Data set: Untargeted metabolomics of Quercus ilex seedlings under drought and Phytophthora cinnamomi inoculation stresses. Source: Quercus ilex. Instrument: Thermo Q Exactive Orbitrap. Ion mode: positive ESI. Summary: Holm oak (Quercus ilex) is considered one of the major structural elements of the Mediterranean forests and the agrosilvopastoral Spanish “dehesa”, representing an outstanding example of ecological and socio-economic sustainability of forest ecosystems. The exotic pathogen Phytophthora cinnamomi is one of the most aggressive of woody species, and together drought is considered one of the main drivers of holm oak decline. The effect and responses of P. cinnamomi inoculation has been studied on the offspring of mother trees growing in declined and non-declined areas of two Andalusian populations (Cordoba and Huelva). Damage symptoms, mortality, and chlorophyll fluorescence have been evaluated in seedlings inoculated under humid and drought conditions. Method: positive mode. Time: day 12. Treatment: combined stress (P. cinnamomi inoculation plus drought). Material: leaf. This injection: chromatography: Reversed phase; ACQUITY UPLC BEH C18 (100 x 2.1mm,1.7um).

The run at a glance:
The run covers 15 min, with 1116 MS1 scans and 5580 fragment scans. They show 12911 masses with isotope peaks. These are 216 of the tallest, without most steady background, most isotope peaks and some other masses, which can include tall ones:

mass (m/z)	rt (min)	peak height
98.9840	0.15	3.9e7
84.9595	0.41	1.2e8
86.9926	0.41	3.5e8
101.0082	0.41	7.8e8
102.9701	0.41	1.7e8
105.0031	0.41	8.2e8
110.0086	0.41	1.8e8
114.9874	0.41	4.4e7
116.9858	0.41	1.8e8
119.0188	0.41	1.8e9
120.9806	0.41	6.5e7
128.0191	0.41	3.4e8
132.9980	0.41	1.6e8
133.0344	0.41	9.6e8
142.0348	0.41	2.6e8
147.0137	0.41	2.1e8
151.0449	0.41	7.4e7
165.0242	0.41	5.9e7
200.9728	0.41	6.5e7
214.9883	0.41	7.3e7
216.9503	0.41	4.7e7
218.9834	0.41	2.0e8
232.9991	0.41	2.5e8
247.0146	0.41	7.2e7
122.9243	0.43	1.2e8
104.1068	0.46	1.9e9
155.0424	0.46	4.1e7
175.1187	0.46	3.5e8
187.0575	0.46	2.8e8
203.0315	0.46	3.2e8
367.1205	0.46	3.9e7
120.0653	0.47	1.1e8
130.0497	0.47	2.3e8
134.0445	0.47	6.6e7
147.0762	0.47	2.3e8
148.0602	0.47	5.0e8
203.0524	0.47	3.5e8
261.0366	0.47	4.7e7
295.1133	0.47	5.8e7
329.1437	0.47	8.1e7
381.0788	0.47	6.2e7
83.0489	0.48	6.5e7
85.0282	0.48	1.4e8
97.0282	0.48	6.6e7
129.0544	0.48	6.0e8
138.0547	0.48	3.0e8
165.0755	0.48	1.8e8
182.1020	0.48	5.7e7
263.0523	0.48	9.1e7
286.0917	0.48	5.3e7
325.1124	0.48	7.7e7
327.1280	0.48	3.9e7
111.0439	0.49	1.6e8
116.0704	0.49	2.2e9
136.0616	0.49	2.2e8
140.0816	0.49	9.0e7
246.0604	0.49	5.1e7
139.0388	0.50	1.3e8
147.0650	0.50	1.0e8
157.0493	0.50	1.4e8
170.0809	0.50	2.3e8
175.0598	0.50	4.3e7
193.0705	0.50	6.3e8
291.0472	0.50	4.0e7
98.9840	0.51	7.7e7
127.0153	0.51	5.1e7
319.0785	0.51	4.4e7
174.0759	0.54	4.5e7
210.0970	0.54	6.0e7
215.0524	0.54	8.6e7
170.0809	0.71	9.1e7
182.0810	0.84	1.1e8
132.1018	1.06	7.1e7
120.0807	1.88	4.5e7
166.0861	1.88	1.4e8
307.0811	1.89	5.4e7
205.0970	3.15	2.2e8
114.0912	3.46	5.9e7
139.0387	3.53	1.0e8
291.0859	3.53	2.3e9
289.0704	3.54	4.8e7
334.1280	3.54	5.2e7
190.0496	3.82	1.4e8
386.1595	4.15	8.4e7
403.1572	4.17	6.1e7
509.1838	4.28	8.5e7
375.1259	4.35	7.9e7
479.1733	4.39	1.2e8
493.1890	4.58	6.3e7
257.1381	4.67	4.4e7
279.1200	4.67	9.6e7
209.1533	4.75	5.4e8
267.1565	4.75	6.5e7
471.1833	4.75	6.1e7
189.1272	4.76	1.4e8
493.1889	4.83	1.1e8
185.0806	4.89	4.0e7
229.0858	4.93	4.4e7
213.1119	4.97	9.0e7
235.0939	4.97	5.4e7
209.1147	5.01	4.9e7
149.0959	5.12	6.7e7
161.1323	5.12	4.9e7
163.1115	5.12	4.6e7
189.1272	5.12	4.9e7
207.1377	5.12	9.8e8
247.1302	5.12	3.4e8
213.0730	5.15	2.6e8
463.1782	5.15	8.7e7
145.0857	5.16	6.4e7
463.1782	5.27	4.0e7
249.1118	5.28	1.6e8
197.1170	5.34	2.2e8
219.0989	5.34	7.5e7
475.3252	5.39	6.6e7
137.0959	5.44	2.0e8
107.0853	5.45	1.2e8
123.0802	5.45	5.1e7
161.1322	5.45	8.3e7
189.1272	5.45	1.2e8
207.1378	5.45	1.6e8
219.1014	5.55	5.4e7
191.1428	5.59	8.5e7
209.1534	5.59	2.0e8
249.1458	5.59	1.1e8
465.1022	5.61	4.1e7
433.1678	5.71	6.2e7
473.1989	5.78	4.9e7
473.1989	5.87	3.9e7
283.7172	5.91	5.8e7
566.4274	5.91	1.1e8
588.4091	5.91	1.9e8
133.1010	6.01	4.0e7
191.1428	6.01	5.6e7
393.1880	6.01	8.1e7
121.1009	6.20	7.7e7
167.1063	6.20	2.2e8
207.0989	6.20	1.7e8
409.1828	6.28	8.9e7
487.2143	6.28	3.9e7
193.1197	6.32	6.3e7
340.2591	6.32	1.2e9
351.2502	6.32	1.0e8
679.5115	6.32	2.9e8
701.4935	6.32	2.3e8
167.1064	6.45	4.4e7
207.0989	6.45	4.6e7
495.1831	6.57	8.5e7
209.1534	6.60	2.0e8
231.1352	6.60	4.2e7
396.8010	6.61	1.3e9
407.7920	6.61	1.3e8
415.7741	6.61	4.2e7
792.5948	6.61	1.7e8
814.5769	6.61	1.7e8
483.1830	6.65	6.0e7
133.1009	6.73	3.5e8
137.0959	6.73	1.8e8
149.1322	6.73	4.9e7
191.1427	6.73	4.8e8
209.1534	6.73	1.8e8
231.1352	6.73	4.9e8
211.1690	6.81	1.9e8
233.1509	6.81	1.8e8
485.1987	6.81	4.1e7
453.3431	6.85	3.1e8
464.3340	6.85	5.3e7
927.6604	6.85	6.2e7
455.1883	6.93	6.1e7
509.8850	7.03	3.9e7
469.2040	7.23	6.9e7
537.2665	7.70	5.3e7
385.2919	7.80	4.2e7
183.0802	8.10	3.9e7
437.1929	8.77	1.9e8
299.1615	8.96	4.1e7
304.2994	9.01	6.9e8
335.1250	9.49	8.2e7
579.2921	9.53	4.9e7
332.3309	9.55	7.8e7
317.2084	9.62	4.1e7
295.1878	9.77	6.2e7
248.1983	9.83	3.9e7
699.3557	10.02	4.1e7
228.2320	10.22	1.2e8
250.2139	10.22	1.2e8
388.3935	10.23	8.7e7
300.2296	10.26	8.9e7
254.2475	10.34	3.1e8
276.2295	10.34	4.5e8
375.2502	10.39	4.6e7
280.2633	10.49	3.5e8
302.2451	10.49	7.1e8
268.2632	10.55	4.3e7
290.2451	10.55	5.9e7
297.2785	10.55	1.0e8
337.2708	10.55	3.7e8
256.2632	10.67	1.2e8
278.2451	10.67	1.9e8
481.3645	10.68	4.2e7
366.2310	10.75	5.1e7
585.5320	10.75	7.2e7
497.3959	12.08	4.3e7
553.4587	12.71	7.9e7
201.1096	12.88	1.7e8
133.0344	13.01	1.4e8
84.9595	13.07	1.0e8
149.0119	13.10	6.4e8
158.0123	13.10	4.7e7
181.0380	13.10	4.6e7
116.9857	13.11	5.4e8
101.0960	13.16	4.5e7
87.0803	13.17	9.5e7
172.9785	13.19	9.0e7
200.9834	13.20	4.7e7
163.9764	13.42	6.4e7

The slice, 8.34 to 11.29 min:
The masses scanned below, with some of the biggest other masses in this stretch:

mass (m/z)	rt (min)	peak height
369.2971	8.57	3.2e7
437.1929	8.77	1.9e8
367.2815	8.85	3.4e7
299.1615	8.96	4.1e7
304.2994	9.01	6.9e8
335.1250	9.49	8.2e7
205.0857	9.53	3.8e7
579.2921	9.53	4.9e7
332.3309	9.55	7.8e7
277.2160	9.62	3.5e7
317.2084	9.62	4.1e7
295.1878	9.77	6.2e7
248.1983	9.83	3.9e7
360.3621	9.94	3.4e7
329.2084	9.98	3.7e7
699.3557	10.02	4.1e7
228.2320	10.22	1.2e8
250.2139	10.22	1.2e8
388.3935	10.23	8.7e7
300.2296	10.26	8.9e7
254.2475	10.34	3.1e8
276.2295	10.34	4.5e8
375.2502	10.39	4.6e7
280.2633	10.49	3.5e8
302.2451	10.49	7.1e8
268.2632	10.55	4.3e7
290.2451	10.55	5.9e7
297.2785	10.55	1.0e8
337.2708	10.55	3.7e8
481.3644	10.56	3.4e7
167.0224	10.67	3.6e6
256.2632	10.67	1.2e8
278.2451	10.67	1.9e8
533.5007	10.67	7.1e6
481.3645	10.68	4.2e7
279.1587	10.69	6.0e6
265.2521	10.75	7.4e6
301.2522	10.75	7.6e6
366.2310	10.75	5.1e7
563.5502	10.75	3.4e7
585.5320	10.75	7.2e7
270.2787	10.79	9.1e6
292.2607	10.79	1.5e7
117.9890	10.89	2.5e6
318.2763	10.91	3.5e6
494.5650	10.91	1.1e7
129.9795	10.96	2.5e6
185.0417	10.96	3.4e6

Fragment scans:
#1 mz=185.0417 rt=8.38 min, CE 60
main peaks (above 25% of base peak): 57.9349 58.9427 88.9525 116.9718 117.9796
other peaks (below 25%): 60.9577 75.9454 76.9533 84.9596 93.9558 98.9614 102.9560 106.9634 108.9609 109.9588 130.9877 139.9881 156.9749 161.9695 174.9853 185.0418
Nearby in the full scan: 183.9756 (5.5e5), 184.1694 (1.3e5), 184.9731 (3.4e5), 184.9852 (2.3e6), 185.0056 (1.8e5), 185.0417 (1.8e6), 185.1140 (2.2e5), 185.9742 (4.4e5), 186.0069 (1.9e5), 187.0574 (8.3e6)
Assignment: Reads as inorganic or metal-containing ion. (p = 0.80) The spectrum may be mixed.

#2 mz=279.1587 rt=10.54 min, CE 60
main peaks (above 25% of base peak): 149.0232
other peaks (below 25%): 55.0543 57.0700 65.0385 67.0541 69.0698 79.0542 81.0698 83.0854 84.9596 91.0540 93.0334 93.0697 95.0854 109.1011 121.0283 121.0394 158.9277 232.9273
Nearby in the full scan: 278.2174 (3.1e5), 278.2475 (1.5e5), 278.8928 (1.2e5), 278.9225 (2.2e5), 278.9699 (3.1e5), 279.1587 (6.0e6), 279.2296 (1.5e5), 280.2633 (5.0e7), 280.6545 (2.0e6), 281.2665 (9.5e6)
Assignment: Level 3: C16H22O4 | [M+H]+ | Dibutyl phthalate or isomer | CCCCOC(=O)c1ccccc1C(=O)OCCCC. Belongs to Benzenoids > Benzene and substituted derivatives.
Fragment ions:
55.0543: C4H7+
57.0700: C4H9+
65.0385: C5H5+
67.0541: C5H7+
69.0698: C5H9+
79.0542: C6H7+
81.0698: C6H9+
91.0540: C7H7+
121.0283: C7H5O2+
149.0232: C8H5O3+

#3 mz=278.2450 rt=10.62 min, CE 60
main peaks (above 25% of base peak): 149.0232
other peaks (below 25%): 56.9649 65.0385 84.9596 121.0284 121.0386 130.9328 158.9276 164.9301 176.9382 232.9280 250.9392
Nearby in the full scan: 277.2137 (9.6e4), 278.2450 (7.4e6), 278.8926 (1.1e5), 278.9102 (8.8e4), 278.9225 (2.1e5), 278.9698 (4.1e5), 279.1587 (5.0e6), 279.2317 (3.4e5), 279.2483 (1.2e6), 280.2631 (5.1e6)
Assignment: Composition C16H33NNaO+; not identified further. This ion alone may not settle the call.

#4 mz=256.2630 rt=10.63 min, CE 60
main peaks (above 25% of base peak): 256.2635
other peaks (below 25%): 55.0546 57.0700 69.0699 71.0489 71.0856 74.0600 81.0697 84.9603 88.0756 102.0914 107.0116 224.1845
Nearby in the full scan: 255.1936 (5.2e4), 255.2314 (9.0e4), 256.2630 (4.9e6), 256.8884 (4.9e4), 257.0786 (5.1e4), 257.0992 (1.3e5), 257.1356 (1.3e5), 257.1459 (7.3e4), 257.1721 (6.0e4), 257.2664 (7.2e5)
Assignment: Comes out with scan 3, and the two masses fit one molecule, C16H33NO, as [M+Na]+ there and [M+H]+ here. Level 3: C16H33NO | [M+H]+ | Palmitamide or isomer | CCCCCCCCCCCCCCCC(N)=O Branching and double-bond position are not determined by this spectrum. (Lipids and lipid-like molecules / Fatty Acyls).
Fragment ions:
55.0546: C4H7+
57.0700: C4H9+
69.0699: C5H9+
71.0489: C4H7O+
71.0856: C5H11+
74.0600: C3H8NO+
81.0697: C6H9+
88.0756: C4H10NO+
102.0914: C5H12NO+
256.2635: C16H34NO+ (precursor)

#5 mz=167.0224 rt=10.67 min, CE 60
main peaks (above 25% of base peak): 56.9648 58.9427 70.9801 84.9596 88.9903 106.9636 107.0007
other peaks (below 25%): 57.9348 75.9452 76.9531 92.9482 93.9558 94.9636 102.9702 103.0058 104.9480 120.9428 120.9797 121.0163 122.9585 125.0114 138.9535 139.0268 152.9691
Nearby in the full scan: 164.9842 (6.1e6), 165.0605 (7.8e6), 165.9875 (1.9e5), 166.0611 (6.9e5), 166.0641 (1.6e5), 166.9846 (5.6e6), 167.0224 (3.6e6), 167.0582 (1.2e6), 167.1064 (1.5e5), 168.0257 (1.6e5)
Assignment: Reads as inorganic or metal-containing ion. (p = 0.80) The spectrum may be mixed.

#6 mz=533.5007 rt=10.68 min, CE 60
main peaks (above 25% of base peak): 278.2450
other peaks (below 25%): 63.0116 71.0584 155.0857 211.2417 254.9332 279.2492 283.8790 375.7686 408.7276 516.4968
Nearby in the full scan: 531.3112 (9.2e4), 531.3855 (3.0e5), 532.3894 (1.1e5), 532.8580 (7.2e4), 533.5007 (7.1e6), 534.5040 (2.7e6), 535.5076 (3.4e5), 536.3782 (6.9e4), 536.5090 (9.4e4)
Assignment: Elutes with scan 4, and the two masses fit one molecule, C16H33NO, as [M+H]+ there and [2M+Na]+ here. [2M+Na]+ of C16H33NO; probably Palmitamide, CCCCCCCCCCCCCCCC(N)=O or a near isomer. (p = 0.79). Class: Fatty Acyls. This ion alone may not settle the call.
Fragment ions:
211.2417: C15H31+
278.2450: C16H33NNaO+

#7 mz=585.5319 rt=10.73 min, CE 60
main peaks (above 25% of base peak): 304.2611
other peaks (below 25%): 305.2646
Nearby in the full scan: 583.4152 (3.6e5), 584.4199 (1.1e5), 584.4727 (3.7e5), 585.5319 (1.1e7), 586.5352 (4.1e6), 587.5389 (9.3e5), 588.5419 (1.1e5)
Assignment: Composition C36H70N2NaO2+; not identified further. (p = 0.96).
Fragment ions:
304.2611: C18H35NNaO+

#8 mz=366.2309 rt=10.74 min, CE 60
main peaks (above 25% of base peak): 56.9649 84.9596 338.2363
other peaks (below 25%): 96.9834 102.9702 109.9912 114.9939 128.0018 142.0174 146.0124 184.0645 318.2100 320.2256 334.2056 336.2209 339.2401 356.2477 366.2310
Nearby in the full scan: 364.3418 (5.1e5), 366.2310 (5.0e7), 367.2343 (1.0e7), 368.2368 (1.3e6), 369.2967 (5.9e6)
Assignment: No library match. Formula: undetermined. Precursor loses CO to 338.2363, CH2O to 336.2209, CH2O2 to 320.2256.

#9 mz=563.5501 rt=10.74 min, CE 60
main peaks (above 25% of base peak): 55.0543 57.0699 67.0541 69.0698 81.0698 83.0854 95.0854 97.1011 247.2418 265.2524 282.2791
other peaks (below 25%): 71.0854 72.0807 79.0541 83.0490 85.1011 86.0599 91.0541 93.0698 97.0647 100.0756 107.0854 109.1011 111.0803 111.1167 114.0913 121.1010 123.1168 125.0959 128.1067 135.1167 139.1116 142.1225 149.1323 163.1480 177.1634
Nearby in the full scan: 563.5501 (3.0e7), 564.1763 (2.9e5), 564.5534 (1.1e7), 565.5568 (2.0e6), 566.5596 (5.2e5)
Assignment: Composition C36H71N2O2+; not identified further. (p = 1.00). Class: Fatty Acyls.
Fragment ions:
55.0543: C4H7+
57.0699: C4H9+
67.0541: C5H7+
69.0698: C5H9+
71.0854: C5H11+
72.0807: C4H10N+
79.0541: C6H7+
81.0698: C6H9+
83.0490: C5H7O+
83.0854: C6H11+
85.1011: C6H13+
86.0599: C4H8NO+
91.0541: C7H7+
93.0698: C7H9+
95.0854: C7H11+
97.0647: C6H9O+
97.1011: C7H13+
100.0756: C5H10NO+
107.0854: C8H11+
109.1011: C8H13+
111.0803: C7H11O+
111.1167: C8H15+
114.0913: C6H12NO+
121.1010: C9H13+
123.1168: C9H15+
125.0959: C8H13O+
128.1067: C7H14NO+
135.1167: C10H15+
139.1116: C9H15O+
142.1225: C8H16NO+
149.1323: C11H17+
163.1480: C12H19+
177.1634: C13H21+
247.2418: C18H31+
265.2524: C18H33O+
282.2791: C18H36NO+

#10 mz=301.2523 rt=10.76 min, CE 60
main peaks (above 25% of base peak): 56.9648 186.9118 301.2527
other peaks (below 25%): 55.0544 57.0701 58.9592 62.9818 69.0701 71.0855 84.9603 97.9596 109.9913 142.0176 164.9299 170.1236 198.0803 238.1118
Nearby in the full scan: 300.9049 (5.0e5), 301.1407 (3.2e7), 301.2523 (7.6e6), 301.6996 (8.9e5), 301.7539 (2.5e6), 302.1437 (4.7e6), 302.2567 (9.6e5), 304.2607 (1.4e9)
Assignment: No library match. Formula: undetermined. Low-mass fragments fit 71.0855 C5H11+, 69.0701 C5H9+, 57.0701 C4H9+, 55.0544 C4H7+. The spectrum may be mixed.

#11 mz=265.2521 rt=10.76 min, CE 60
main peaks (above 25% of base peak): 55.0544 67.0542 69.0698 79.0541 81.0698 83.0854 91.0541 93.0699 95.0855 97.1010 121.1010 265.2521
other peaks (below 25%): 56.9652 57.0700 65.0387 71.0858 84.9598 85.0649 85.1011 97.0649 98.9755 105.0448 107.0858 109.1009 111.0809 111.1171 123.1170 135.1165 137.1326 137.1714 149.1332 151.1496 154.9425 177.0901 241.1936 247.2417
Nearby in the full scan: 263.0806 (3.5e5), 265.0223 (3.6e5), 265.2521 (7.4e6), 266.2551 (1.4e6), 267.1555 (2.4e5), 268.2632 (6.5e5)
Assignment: Comes out with scan 9, which has this ion among its fragments, so it may be a piece broken off in the ion source. From this scan alone: Composition C18H33O+; not identified further. (p = 1.00). Class: Fatty Acyls.
Fragment ions:
55.0544: C4H7+
57.0700: C4H9+
65.0387: C5H5+
67.0542: C5H7+
69.0698: C5H9+
71.0858: C5H11+
79.0541: C6H7+
81.0698: C6H9+
83.0854: C6H11+
85.0649: C5H9O+
85.1011: C6H13+
91.0541: C7H7+
93.0699: C7H9+
95.0855: C7H11+
97.0649: C6H9O+
97.1010: C7H13+
107.0858: C8H11+
109.1009: C8H13+
111.0809: C7H11O+
111.1171: C8H15+
121.1010: C9H13+
123.1170: C9H15+
135.1165: C10H15+
137.1326: C10H17+
149.1332: C11H17+
247.2417: C18H31+
265.2521: C18H33O+ (precursor)

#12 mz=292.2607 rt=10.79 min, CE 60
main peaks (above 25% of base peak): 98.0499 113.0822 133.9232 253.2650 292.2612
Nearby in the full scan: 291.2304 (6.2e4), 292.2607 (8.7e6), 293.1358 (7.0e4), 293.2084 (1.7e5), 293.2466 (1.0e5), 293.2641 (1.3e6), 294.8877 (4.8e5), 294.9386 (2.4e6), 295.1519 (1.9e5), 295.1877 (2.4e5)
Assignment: Composition C17H35NNaO+; not identified further. This ion alone may not settle the call.

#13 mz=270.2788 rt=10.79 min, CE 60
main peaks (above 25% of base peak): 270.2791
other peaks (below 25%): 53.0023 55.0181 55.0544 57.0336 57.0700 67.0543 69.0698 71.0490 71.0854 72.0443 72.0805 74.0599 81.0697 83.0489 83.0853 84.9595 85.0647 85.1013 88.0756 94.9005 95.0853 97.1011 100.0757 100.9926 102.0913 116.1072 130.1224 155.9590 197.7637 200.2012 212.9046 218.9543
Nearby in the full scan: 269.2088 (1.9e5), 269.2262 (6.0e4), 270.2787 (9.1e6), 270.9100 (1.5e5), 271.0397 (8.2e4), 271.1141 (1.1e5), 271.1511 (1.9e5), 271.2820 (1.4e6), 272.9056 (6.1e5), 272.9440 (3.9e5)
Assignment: Tentatively Heptadecanamide, CCCCCCCCCCCCCCCCC(N)=O or a related isomer (C17H35NO, [M+H]+). (p = 0.57). Class: Fatty Acyls.
Fragment ions:
55.0544: C4H7+
57.0336: C3H5O+
57.0700: C4H9+
67.0543: C5H7+
69.0698: C5H9+
71.0490: C4H7O+
71.0854: C5H11+
72.0443: C3H6NO+
74.0599: C3H8NO+
83.0489: C5H7O+
83.0853: C6H11+
85.0647: C5H9O+
85.1013: C6H13+
88.0756: C4H10NO+
95.0853: C7H11+
97.1011: C7H13+
100.0757: C5H10NO+
102.0913: C5H12NO+
116.1072: C6H14NO+
130.1224: C7H16NO+
270.2791: C17H36NO+ (precursor)

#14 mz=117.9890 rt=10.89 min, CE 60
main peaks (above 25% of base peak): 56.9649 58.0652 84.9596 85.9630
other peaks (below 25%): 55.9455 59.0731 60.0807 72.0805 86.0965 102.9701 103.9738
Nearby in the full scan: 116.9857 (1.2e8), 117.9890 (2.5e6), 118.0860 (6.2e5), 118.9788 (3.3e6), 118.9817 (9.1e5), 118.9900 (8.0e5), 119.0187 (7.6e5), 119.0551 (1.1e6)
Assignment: Reads as inorganic or metal-containing ion. (p = 0.80)

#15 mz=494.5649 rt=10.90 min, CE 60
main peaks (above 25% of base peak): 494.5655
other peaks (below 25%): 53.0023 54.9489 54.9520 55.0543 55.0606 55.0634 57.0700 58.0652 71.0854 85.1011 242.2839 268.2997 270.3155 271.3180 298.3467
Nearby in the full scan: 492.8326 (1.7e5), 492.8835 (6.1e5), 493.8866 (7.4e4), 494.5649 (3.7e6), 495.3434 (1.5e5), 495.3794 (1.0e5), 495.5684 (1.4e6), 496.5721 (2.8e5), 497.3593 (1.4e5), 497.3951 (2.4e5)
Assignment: Composition C34H72N+; not identified further. (p = 1.00). Class: Organonitrogen compounds.
Fragment ions:
55.0543: C4H7+
57.0700: C4H9+
58.0652: C3H8N+
71.0854: C5H11+
85.1011: C6H13+
242.2839: C16H36N+
268.2997: C18H38N+
270.3155: C18H40N+
298.3467: C20H44N+
494.5655: C34H72N+ (precursor)

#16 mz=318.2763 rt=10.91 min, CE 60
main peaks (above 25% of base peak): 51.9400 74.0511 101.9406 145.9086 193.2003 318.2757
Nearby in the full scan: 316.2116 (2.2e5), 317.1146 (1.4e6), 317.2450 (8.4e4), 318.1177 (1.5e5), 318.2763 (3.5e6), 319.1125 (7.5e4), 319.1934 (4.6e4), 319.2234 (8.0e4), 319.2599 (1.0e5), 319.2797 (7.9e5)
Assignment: Composition C19H37NNaO+; not identified further. This ion alone may not settle the call. Some main peaks are unassigned, so the spectrum may be mixed.

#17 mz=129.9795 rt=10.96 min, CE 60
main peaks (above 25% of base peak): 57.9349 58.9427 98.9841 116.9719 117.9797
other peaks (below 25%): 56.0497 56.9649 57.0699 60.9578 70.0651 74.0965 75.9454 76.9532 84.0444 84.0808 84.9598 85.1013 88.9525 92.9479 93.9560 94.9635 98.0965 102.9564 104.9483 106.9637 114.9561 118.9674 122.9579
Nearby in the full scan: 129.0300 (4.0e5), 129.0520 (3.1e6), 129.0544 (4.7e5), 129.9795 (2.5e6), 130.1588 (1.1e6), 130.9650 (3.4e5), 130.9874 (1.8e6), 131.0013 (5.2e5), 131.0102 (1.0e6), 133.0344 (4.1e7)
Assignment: Reads as inorganic or metal-containing ion. (p = 0.80)

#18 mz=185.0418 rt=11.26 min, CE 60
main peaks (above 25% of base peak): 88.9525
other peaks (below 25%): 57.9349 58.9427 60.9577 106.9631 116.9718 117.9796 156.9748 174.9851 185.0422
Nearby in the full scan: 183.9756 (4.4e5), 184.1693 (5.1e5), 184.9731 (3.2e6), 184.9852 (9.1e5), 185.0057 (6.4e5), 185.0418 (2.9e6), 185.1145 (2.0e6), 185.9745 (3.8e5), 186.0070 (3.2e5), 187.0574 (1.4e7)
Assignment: Reads as inorganic or metal-containing ion. (p = 0.80) The spectrum may be mixed.

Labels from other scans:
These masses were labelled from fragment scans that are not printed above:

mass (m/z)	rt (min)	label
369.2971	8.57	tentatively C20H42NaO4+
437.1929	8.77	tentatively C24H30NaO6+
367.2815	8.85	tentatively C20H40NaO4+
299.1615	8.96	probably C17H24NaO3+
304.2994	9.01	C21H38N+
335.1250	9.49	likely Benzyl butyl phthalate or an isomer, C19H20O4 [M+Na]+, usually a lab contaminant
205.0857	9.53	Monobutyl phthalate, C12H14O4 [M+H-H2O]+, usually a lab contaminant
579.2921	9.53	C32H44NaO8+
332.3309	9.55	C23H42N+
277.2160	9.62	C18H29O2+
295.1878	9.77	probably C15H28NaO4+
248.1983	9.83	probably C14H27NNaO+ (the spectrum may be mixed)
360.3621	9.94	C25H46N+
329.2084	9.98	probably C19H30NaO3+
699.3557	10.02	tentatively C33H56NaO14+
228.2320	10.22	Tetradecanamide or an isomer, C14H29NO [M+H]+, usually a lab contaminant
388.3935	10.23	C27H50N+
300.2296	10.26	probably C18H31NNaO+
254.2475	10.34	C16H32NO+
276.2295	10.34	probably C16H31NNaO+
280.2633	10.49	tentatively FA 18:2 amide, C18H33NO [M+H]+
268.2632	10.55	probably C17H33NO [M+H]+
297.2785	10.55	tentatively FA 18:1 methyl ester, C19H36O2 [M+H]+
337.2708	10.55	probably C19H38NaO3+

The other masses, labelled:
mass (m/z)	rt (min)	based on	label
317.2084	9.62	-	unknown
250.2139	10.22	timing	probably [M+Na]+ of the molecule that gives 228.2320 (Tetradecanamide or an isomer), usually a lab contaminant
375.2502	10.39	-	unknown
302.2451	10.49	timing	probably [M+Na]+ of the molecule that gives 280.2633 (tentatively FA 18:2 amide)
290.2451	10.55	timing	probably [M+Na]+ of the molecule that gives 268.2632 (C17H33NO)
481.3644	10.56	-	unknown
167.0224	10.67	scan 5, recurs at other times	probably an inorganic or metal-containing ion (perhaps background, or a peak's tail)
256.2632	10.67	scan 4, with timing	probably [M+H]+ of the molecule that gives 533.5007 (likely Palmitamide or an isomer), usually a lab contaminant
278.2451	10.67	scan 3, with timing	probably [M+Na]+ of the molecule that gives 533.5007 (likely Palmitamide or an isomer), usually a lab contaminant
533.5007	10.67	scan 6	likely Palmitamide or an isomer, C16H33NO [2M+Na]+, usually a lab contaminant
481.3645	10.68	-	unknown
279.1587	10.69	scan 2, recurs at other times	tentatively Dibutyl phthalate or an isomer, C16H22O4 [M+H]+, usually a lab contaminant (perhaps background, or a peak's tail)
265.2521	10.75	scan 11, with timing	C18H33O+, probably an in-source fragment of the molecule that gives 563.5502 (C36H71N2O2+)
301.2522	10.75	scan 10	unknown
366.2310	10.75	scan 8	unknown
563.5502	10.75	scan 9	C36H71N2O2+
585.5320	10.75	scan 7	C36H70N2NaO2+
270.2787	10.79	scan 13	tentatively Heptadecanamide or an isomer, C17H35NO [M+H]+, usually a lab contaminant
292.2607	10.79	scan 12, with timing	probably [M+Na]+ of the molecule that gives 270.2787 (tentatively Heptadecanamide or an isomer), usually a lab contaminant
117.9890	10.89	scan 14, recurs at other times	probably an inorganic or metal-containing ion (perhaps background, or a peak's tail)
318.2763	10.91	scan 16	probably C19H37NNaO+ (the spectrum may be mixed)
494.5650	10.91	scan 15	C34H72N+
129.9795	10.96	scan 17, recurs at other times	probably an inorganic or metal-containing ion (perhaps background, or a peak's tail)
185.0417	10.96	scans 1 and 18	probably an inorganic or metal-containing ion

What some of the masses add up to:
- At 10.22 min, 2 masses probably come from one molecule, Tetradecanamide or an isomer (C14H29NO), usually a lab contaminant: 228.2320 [M+H]+ and 250.2139 [M+Na]+.
- At 10.49 min, 2 masses probably come from one molecule, tentatively FA 18:2 amide (C18H33NO): 280.2633 [M+H]+ and 302.2451 [M+Na]+.
- At 10.55 min, 2 masses probably come from one molecule, C17H33NO: 268.2632 [M+H]+ and 290.2451 [M+Na]+.
- At 10.67 min, 3 masses probably come from one molecule, likely Palmitamide or an isomer (C16H33NO), usually a lab contaminant: 533.5007 [2M+Na]+, 256.2632 [M+H]+ and 278.2451 [M+Na]+.
- At 10.79 min, 2 masses probably come from one molecule, tentatively Heptadecanamide or an isomer (C17H35NO), usually a lab contaminant: 270.2787 [M+H]+ and 292.2607 [M+Na]+.